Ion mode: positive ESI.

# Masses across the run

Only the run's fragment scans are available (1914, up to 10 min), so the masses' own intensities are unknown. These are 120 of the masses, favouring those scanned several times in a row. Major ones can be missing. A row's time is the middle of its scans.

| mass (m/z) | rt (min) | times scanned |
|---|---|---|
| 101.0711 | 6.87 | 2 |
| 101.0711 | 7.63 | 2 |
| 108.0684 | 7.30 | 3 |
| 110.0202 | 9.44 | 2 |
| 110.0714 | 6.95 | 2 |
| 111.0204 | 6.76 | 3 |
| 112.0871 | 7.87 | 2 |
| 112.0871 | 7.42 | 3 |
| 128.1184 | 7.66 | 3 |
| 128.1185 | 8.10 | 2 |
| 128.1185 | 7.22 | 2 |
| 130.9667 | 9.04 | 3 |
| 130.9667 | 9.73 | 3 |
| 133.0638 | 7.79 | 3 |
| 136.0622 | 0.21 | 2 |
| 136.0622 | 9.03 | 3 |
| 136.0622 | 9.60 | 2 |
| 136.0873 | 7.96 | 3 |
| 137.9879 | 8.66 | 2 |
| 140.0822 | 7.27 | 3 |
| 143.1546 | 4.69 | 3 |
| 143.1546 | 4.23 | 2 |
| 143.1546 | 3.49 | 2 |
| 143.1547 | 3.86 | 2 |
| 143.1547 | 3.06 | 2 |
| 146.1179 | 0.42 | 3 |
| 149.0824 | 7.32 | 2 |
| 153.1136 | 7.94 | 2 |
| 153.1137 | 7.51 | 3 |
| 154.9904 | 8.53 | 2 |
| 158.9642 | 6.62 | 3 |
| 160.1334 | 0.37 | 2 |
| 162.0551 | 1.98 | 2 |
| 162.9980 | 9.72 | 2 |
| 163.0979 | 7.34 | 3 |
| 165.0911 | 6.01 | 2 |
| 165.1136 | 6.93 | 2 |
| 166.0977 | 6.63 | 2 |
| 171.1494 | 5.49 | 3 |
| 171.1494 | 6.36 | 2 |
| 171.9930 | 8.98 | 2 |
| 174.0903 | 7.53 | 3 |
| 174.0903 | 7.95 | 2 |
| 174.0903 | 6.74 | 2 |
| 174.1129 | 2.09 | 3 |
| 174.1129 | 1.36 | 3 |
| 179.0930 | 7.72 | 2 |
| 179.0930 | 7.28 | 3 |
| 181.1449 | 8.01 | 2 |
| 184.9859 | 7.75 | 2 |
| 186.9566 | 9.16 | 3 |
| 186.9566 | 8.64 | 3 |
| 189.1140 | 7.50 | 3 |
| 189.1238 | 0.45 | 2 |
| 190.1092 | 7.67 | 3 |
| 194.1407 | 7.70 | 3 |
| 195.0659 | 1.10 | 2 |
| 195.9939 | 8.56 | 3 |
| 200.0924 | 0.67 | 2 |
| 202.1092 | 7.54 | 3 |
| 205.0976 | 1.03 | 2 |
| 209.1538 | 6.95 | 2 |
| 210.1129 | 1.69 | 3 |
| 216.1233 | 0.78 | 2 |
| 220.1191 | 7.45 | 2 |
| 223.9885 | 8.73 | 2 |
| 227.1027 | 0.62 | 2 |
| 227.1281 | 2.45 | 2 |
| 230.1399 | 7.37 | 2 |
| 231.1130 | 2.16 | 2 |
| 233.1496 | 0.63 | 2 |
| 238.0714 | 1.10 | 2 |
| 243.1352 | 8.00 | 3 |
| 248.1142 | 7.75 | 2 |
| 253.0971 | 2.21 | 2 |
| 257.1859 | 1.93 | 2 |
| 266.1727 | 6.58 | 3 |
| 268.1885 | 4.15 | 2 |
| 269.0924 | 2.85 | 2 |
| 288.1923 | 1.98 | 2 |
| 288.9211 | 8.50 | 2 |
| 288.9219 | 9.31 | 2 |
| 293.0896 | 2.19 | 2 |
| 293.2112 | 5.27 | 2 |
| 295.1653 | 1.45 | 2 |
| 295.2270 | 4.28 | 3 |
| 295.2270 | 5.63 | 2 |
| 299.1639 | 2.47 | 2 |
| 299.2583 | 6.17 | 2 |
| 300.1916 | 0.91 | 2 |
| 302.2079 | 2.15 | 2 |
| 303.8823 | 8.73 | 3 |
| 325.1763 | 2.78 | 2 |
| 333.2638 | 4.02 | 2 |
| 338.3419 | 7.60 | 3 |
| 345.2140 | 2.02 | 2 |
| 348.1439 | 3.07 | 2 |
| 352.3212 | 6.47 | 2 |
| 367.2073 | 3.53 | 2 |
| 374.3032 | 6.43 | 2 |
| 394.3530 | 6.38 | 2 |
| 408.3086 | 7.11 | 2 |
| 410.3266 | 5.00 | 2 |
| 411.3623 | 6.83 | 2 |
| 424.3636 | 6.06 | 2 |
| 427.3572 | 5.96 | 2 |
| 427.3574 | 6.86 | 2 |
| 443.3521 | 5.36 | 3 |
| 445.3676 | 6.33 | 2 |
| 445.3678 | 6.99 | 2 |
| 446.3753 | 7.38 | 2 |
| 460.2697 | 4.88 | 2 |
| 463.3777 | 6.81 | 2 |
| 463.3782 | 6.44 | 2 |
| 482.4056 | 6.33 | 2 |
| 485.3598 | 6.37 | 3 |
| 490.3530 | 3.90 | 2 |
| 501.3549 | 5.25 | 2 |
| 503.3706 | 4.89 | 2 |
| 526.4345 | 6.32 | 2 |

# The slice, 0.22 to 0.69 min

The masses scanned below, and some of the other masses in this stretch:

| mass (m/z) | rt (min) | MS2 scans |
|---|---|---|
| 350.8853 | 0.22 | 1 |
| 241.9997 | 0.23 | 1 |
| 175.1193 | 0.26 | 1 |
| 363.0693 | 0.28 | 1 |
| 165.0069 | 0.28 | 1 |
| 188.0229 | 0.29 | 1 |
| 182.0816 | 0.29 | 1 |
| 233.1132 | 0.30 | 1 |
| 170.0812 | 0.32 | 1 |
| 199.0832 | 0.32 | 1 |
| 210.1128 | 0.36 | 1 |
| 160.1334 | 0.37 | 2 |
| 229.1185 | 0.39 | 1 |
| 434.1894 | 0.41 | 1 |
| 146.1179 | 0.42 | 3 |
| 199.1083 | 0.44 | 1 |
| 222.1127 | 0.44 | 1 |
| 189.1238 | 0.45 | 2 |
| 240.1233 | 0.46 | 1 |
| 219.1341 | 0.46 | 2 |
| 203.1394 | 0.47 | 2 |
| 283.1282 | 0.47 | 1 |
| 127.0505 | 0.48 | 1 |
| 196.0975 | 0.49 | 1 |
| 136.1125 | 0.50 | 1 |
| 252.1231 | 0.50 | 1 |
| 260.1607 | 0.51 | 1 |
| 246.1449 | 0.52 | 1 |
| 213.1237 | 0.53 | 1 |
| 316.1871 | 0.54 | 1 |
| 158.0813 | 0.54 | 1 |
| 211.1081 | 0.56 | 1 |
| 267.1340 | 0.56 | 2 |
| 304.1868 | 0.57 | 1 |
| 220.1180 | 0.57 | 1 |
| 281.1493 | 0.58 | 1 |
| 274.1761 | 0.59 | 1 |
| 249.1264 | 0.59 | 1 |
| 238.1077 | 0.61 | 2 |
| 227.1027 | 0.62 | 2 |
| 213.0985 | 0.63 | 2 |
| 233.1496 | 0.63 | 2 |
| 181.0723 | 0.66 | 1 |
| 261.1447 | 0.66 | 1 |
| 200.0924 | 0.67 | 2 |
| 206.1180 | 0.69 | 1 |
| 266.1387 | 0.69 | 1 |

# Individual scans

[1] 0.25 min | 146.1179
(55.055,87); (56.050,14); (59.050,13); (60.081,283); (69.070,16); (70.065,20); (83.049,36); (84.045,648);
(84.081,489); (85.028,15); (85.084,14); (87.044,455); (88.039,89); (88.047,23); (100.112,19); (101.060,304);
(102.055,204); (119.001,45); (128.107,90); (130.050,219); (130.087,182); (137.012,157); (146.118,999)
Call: Ion formula C7H16NO2+; adduct and structure open.

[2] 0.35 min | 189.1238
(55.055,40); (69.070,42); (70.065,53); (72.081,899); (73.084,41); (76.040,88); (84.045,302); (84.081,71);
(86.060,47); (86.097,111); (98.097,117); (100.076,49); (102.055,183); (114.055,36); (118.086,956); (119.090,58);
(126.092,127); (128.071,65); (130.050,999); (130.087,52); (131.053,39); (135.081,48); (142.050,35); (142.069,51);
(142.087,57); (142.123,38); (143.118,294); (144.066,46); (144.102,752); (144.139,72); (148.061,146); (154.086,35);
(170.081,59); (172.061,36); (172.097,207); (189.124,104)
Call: Likely formula C8H16N2O3 ([M+H]+, ion C8H17N2O3+). Class: Carboxylic acids and derivatives.
Ranked candidates for C8H16N2O3 [M+H]+:
Ala-Val, CC(N)C(=O)NC(C(=O)O)C(C)C, p=0.15
2-(3-aminopropanoylamino)-3-methylbutanoic acid, CC(C)C(NC(=O)CCN)C(=O)O, p=0.04
none of these, p=0.81

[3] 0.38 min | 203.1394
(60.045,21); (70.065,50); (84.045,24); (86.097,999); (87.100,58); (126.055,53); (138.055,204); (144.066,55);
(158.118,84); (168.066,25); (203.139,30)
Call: Likely formula C9H18N2O3 ([M+H]+, ion C9H19N2O3+). Class: Carboxylic acids and derivatives.
Ranked candidates for C9H18N2O3 [M+H]+:
Leu-ala, CC(C)CC(N)C(=O)NC(C)C(=O)O, p=0.22
H-ile-ala-oh, CCC(C)C(N)C(=O)NC(C)C(=O)O, p=0.06
none of these, p=0.72

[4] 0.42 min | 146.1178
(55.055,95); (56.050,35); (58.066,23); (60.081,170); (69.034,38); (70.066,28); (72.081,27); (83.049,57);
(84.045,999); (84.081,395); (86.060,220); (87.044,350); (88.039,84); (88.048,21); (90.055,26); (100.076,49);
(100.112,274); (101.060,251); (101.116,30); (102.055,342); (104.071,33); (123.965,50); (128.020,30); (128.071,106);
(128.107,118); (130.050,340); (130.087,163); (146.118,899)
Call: Fragments: 87.044 C4H7O2+, 84.081 C5H10N+, 84.045 C4H6NO+. Ion formula C7H16NO2+; adduct and structure open.

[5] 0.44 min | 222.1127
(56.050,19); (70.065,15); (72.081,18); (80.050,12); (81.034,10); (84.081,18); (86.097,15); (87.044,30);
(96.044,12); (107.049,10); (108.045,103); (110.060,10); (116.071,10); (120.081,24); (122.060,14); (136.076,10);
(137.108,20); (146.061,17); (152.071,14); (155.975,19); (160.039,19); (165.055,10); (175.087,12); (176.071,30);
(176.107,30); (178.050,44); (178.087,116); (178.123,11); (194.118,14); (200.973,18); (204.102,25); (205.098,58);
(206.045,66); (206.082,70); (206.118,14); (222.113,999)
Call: Fragments: 206.082 C11H12NO3+, 178.087 C10H12NO2+, 178.050 C9H8NO3+, 176.107 C11H14NO+, 176.071 C10H10NO2+, 108.045 C6H6NO+. Ion formula C12H16NO3+; adduct and structure open.

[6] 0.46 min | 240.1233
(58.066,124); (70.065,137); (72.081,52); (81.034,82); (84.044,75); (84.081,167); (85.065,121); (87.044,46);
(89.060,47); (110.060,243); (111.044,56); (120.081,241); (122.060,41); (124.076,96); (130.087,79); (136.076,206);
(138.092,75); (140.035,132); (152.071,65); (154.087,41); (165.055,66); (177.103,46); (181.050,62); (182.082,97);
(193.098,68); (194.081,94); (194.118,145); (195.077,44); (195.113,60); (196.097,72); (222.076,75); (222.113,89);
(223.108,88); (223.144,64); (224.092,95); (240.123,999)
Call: Assigned ions: 194.118 C11H16NO2+, 136.076 C8H10NO+, 120.081 C8H10N+, 110.060 C6H8NO+, 84.081 C5H10N+, 70.065 C4H8N+. Likely formula C12H17NO4 ([M+H]+, ion C12H18NO4+).
Ranked candidates for C12H17NO4 [M+H]+:
CC(CO)NC(Cc1ccc(O)cc1)C(=O)O, p=0.20
none of these, p=0.80

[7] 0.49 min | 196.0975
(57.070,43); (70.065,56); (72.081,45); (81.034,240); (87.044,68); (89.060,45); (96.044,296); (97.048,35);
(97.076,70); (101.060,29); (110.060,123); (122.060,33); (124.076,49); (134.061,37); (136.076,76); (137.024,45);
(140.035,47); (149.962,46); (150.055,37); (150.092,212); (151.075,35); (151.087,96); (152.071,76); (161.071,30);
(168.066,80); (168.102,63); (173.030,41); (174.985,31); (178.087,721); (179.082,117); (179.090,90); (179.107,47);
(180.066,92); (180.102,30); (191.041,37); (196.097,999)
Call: Ion formula C10H14NO3+; adduct and structure open.

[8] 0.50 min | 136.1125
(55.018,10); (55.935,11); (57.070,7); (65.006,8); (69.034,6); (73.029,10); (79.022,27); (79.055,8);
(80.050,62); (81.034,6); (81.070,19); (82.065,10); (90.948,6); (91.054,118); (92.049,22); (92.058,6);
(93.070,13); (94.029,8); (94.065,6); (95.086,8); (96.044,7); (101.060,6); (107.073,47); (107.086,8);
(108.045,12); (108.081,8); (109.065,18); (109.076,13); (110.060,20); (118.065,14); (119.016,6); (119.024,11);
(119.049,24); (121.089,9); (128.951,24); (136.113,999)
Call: Ion formula C9H14N+; adduct and structure open.

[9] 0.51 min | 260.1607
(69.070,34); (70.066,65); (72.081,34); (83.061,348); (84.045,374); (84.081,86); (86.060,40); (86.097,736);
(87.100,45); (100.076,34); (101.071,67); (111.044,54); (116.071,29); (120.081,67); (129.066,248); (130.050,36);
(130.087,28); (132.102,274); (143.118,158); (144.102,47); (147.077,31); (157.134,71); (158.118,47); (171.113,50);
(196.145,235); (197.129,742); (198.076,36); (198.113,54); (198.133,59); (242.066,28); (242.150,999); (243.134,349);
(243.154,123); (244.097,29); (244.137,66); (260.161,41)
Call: Likely formula C11H21N3O4 ([M+H]+, ion C11H22N3O4+). Class: Carboxylic acids and derivatives.
Ranked candidates for C11H21N3O4 [M+H]+:
Gln-Ile, CCC(C)C(NC(=O)C(N)CCC(N)=O)C(=O)O, p=0.10
Gln-Leu, CC(C)CC(NC(=O)C(N)CCC(N)=O)C(=O)O, p=0.06
none of these, p=0.84

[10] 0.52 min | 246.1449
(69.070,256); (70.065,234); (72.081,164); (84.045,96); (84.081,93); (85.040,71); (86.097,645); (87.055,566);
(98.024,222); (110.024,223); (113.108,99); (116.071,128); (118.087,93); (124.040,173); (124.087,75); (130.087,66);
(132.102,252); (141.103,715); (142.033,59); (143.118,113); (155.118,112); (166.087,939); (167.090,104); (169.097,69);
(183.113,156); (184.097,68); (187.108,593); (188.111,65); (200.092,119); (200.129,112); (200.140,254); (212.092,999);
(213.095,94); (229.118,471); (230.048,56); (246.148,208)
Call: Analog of aspartylleucine (CC(C)CC(NC(=O)C(N)CC(=O)O)C(=O)O); mass difference -0.9840, +HN -O. (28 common, 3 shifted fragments) That gives C10H19N3O4 ([M+H]+). The link is tentative.

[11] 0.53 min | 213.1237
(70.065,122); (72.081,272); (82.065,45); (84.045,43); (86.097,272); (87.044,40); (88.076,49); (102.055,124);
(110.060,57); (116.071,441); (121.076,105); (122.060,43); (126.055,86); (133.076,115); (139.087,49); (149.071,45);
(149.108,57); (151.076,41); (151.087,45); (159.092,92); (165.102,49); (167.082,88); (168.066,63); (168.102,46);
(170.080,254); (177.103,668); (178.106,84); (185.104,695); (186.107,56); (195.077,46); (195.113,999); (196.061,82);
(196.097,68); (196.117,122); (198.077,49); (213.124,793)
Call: Fragment formulas: 195.113 C10H15N2O2+, 177.103 C10H13N2O+, 116.071 C5H10NO2+, 102.055 C4H8NO2+, 86.097 C5H12N+, 72.081 C4H10N+. Likely formula C10H16N2O3 ([M+H]+, ion C10H17N2O3+).
Ranked candidates for C10H16N2O3 [M+H]+:
OCCc1cnc(CCO)c(CCO)n1 (in silico), p=0.16
none of these, p=0.84

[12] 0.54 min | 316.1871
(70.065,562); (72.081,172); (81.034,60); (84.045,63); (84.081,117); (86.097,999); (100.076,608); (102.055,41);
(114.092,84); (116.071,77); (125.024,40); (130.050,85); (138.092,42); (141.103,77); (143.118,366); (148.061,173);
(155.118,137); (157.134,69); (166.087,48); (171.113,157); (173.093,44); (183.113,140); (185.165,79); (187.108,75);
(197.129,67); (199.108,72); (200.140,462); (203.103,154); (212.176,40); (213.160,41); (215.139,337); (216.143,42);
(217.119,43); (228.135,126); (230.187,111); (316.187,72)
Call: Fragments: 200.140 C9H18N3O2+, 100.076 C5H10NO+, 86.097 C5H12N+, 70.065 C4H8N+. Likely formula C14H25N3O5 ([M+H]+, ion C14H26N3O5+).

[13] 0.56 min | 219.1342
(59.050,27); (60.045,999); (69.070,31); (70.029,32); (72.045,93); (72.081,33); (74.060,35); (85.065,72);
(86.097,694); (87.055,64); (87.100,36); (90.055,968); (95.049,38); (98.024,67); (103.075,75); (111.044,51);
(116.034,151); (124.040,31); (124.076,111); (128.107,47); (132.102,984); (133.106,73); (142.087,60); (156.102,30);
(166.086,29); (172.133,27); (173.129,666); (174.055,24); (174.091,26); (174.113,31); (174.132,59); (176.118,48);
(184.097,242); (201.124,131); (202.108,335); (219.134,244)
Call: Losses: H3N (ammonia) to 202.108, CH2O2 (formic acid (or H2O + CO)) to 173.129, C3H5NO2 (a serine residue) to 132.102. Diagnostic: 86.097 leucine/isoleucine immonium. Formula C9H18N2O4, ion [M+H]+. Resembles Serylleucine (CC(C)CC(NC(=O)C(N)CO)C(=O)O) but not peak for peak; possibly an isomer.

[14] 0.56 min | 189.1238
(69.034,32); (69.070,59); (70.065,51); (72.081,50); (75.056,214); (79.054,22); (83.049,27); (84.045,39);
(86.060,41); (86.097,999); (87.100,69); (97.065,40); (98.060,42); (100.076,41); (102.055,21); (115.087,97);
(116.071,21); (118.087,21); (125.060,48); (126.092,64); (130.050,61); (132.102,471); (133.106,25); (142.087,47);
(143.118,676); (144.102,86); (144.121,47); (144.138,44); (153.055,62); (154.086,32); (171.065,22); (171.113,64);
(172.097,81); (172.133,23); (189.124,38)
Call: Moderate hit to Gly-Ile, CCC(C)C(NC(=O)CN)C(=O)O; C8H16N2O3 as [M+H]+. The formula is firmer than the structure.

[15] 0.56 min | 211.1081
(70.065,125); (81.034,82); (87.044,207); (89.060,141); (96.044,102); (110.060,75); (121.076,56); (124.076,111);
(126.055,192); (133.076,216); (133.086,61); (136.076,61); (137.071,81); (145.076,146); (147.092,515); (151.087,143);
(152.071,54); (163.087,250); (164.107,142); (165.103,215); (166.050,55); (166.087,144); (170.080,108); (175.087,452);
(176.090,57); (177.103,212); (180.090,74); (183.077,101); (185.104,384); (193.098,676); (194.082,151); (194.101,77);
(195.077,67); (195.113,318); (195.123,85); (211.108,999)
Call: Assigned product ions: 193.098 C10H13N2O2+, 147.092 C9H11N2+. Ion formula C10H15N2O3+; adduct and structure open.

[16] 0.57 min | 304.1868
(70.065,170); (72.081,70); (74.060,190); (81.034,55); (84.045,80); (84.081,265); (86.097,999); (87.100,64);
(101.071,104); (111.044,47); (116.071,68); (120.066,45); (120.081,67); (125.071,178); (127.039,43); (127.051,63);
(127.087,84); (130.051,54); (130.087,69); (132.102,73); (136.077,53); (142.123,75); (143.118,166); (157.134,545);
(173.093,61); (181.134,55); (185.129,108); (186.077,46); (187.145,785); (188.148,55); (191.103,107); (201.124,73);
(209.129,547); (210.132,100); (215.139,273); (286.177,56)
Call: Likely formula C13H25N3O5 ([M+H]+, ion C13H26N3O5+).
Ranked candidates for C13H25N3O5 [M+H]+:
Ile-Ala-Thr, CCC(C)C(N)C(=O)NC(C)C(=O)NC(C(=O)O)C(C)O, p=0.23
Leu-Ala-Thr, CC(C)CC(N)C(=O)NC(C)C(=O)NC(C(=O)O)C(C)O, p=0.06
none of these, p=0.71

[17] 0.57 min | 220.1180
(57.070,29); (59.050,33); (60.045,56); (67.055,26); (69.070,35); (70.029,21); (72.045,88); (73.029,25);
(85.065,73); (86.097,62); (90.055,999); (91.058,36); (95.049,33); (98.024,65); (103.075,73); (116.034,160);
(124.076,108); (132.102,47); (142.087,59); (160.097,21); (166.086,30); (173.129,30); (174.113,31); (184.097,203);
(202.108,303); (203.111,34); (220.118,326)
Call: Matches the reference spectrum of pantothenic acid. Formula C9H17NO5, ion [M+H]+, structure OC(=O)CCNC(=O)C(O)C(C)(C)CO.

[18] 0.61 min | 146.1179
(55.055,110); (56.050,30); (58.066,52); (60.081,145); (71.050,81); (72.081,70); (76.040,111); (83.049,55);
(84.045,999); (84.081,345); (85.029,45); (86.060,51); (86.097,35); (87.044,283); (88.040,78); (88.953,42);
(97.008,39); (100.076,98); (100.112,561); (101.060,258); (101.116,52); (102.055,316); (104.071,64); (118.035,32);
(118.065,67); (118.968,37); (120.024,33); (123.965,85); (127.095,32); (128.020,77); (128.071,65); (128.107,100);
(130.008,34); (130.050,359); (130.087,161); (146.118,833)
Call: Ion formula C7H16NO2+; adduct and structure open.

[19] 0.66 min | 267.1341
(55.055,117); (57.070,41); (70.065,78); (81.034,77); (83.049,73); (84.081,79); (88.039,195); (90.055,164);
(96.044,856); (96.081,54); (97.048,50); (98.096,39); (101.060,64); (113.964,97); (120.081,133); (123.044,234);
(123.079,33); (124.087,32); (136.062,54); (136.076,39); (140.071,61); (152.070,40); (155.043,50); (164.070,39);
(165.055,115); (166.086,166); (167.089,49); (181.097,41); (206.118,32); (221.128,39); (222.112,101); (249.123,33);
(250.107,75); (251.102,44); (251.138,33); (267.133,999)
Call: Likely formula C13H18N2O4 ([M+H]+, ion C13H19N2O4+).
Ranked candidates for C13H18N2O4 [M+H]+:
2-(4-aminobutanoylamino)-3-(4-hydroxyphenyl)propanoic acid, NCCCC(=O)NC(Cc1ccc(O)cc1)C(=O)O, p=0.41
CC(CC(N)=O)NC(Cc1ccc(O)cc1)C(=O)O, p=0.14
none of these, p=0.45

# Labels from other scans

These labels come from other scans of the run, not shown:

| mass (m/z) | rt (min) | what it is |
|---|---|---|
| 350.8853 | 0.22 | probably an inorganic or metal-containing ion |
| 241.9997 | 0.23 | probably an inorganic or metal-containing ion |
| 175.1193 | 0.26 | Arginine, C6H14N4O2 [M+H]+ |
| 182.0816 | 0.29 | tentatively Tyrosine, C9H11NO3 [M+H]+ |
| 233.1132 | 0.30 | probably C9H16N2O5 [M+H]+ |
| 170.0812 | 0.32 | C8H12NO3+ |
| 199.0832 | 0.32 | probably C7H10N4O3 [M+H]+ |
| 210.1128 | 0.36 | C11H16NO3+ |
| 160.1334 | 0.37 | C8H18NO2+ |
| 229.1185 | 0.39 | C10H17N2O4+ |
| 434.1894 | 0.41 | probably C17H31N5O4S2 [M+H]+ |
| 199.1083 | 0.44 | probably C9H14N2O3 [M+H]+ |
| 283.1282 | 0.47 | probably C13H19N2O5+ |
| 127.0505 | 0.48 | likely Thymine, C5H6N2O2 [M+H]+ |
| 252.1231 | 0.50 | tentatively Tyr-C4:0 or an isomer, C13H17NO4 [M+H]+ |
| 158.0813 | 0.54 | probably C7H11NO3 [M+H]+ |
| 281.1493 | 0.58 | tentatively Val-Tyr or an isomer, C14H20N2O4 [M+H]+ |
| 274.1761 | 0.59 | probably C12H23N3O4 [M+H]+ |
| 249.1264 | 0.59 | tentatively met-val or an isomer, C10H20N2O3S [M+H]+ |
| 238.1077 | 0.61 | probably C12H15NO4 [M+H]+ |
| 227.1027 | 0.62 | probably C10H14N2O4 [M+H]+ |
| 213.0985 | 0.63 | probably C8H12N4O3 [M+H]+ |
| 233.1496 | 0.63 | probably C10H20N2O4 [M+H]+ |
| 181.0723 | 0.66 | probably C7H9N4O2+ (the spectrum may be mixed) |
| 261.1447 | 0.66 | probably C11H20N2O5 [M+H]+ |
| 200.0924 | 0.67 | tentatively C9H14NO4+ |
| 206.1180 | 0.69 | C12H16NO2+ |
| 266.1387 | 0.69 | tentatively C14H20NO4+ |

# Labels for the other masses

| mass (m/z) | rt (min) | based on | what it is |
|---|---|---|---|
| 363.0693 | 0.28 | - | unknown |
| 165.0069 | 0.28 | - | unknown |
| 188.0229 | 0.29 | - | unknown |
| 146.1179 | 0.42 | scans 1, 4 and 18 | C7H16NO2+ |
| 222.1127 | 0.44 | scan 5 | C12H16NO3+ |
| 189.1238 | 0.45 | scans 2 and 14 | tentatively Gly-Ile or an isomer, C8H16N2O3 [M+H]+ |
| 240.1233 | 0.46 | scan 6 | probably C12H17NO4 [M+H]+ |
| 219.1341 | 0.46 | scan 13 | tentatively Serylleucine or an isomer, C9H18N2O4 [M+H]+ |
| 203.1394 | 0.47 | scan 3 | probably C9H18N2O3 [M+H]+ |
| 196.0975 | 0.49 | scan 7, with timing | probably [M+H-NH3]+ of the molecule that gives 213.1237 (C10H16N2O3) |
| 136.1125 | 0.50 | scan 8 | C9H14N+ |
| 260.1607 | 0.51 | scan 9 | probably C11H21N3O4 [M+H]+ |
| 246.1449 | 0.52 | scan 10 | probably C10H19N3O4 [M+H]+ |
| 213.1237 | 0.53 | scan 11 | probably C10H16N2O3 [M+H]+ |
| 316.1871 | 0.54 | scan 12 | probably C14H25N3O5 [M+H]+ |
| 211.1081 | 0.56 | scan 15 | C10H15N2O3+ |
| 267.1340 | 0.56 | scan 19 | probably C13H18N2O4 [M+H]+ |
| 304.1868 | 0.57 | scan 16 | probably C13H25N3O5 [M+H]+ |
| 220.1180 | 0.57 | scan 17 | putatively pantothenic acid, C9H17NO5 [M+H]+ |

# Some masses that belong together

- At 0.53 min, 2 masses probably come from one molecule, C10H16N2O3: 213.1237 [M+H]+ and 196.0975 [M+H-NH3]+.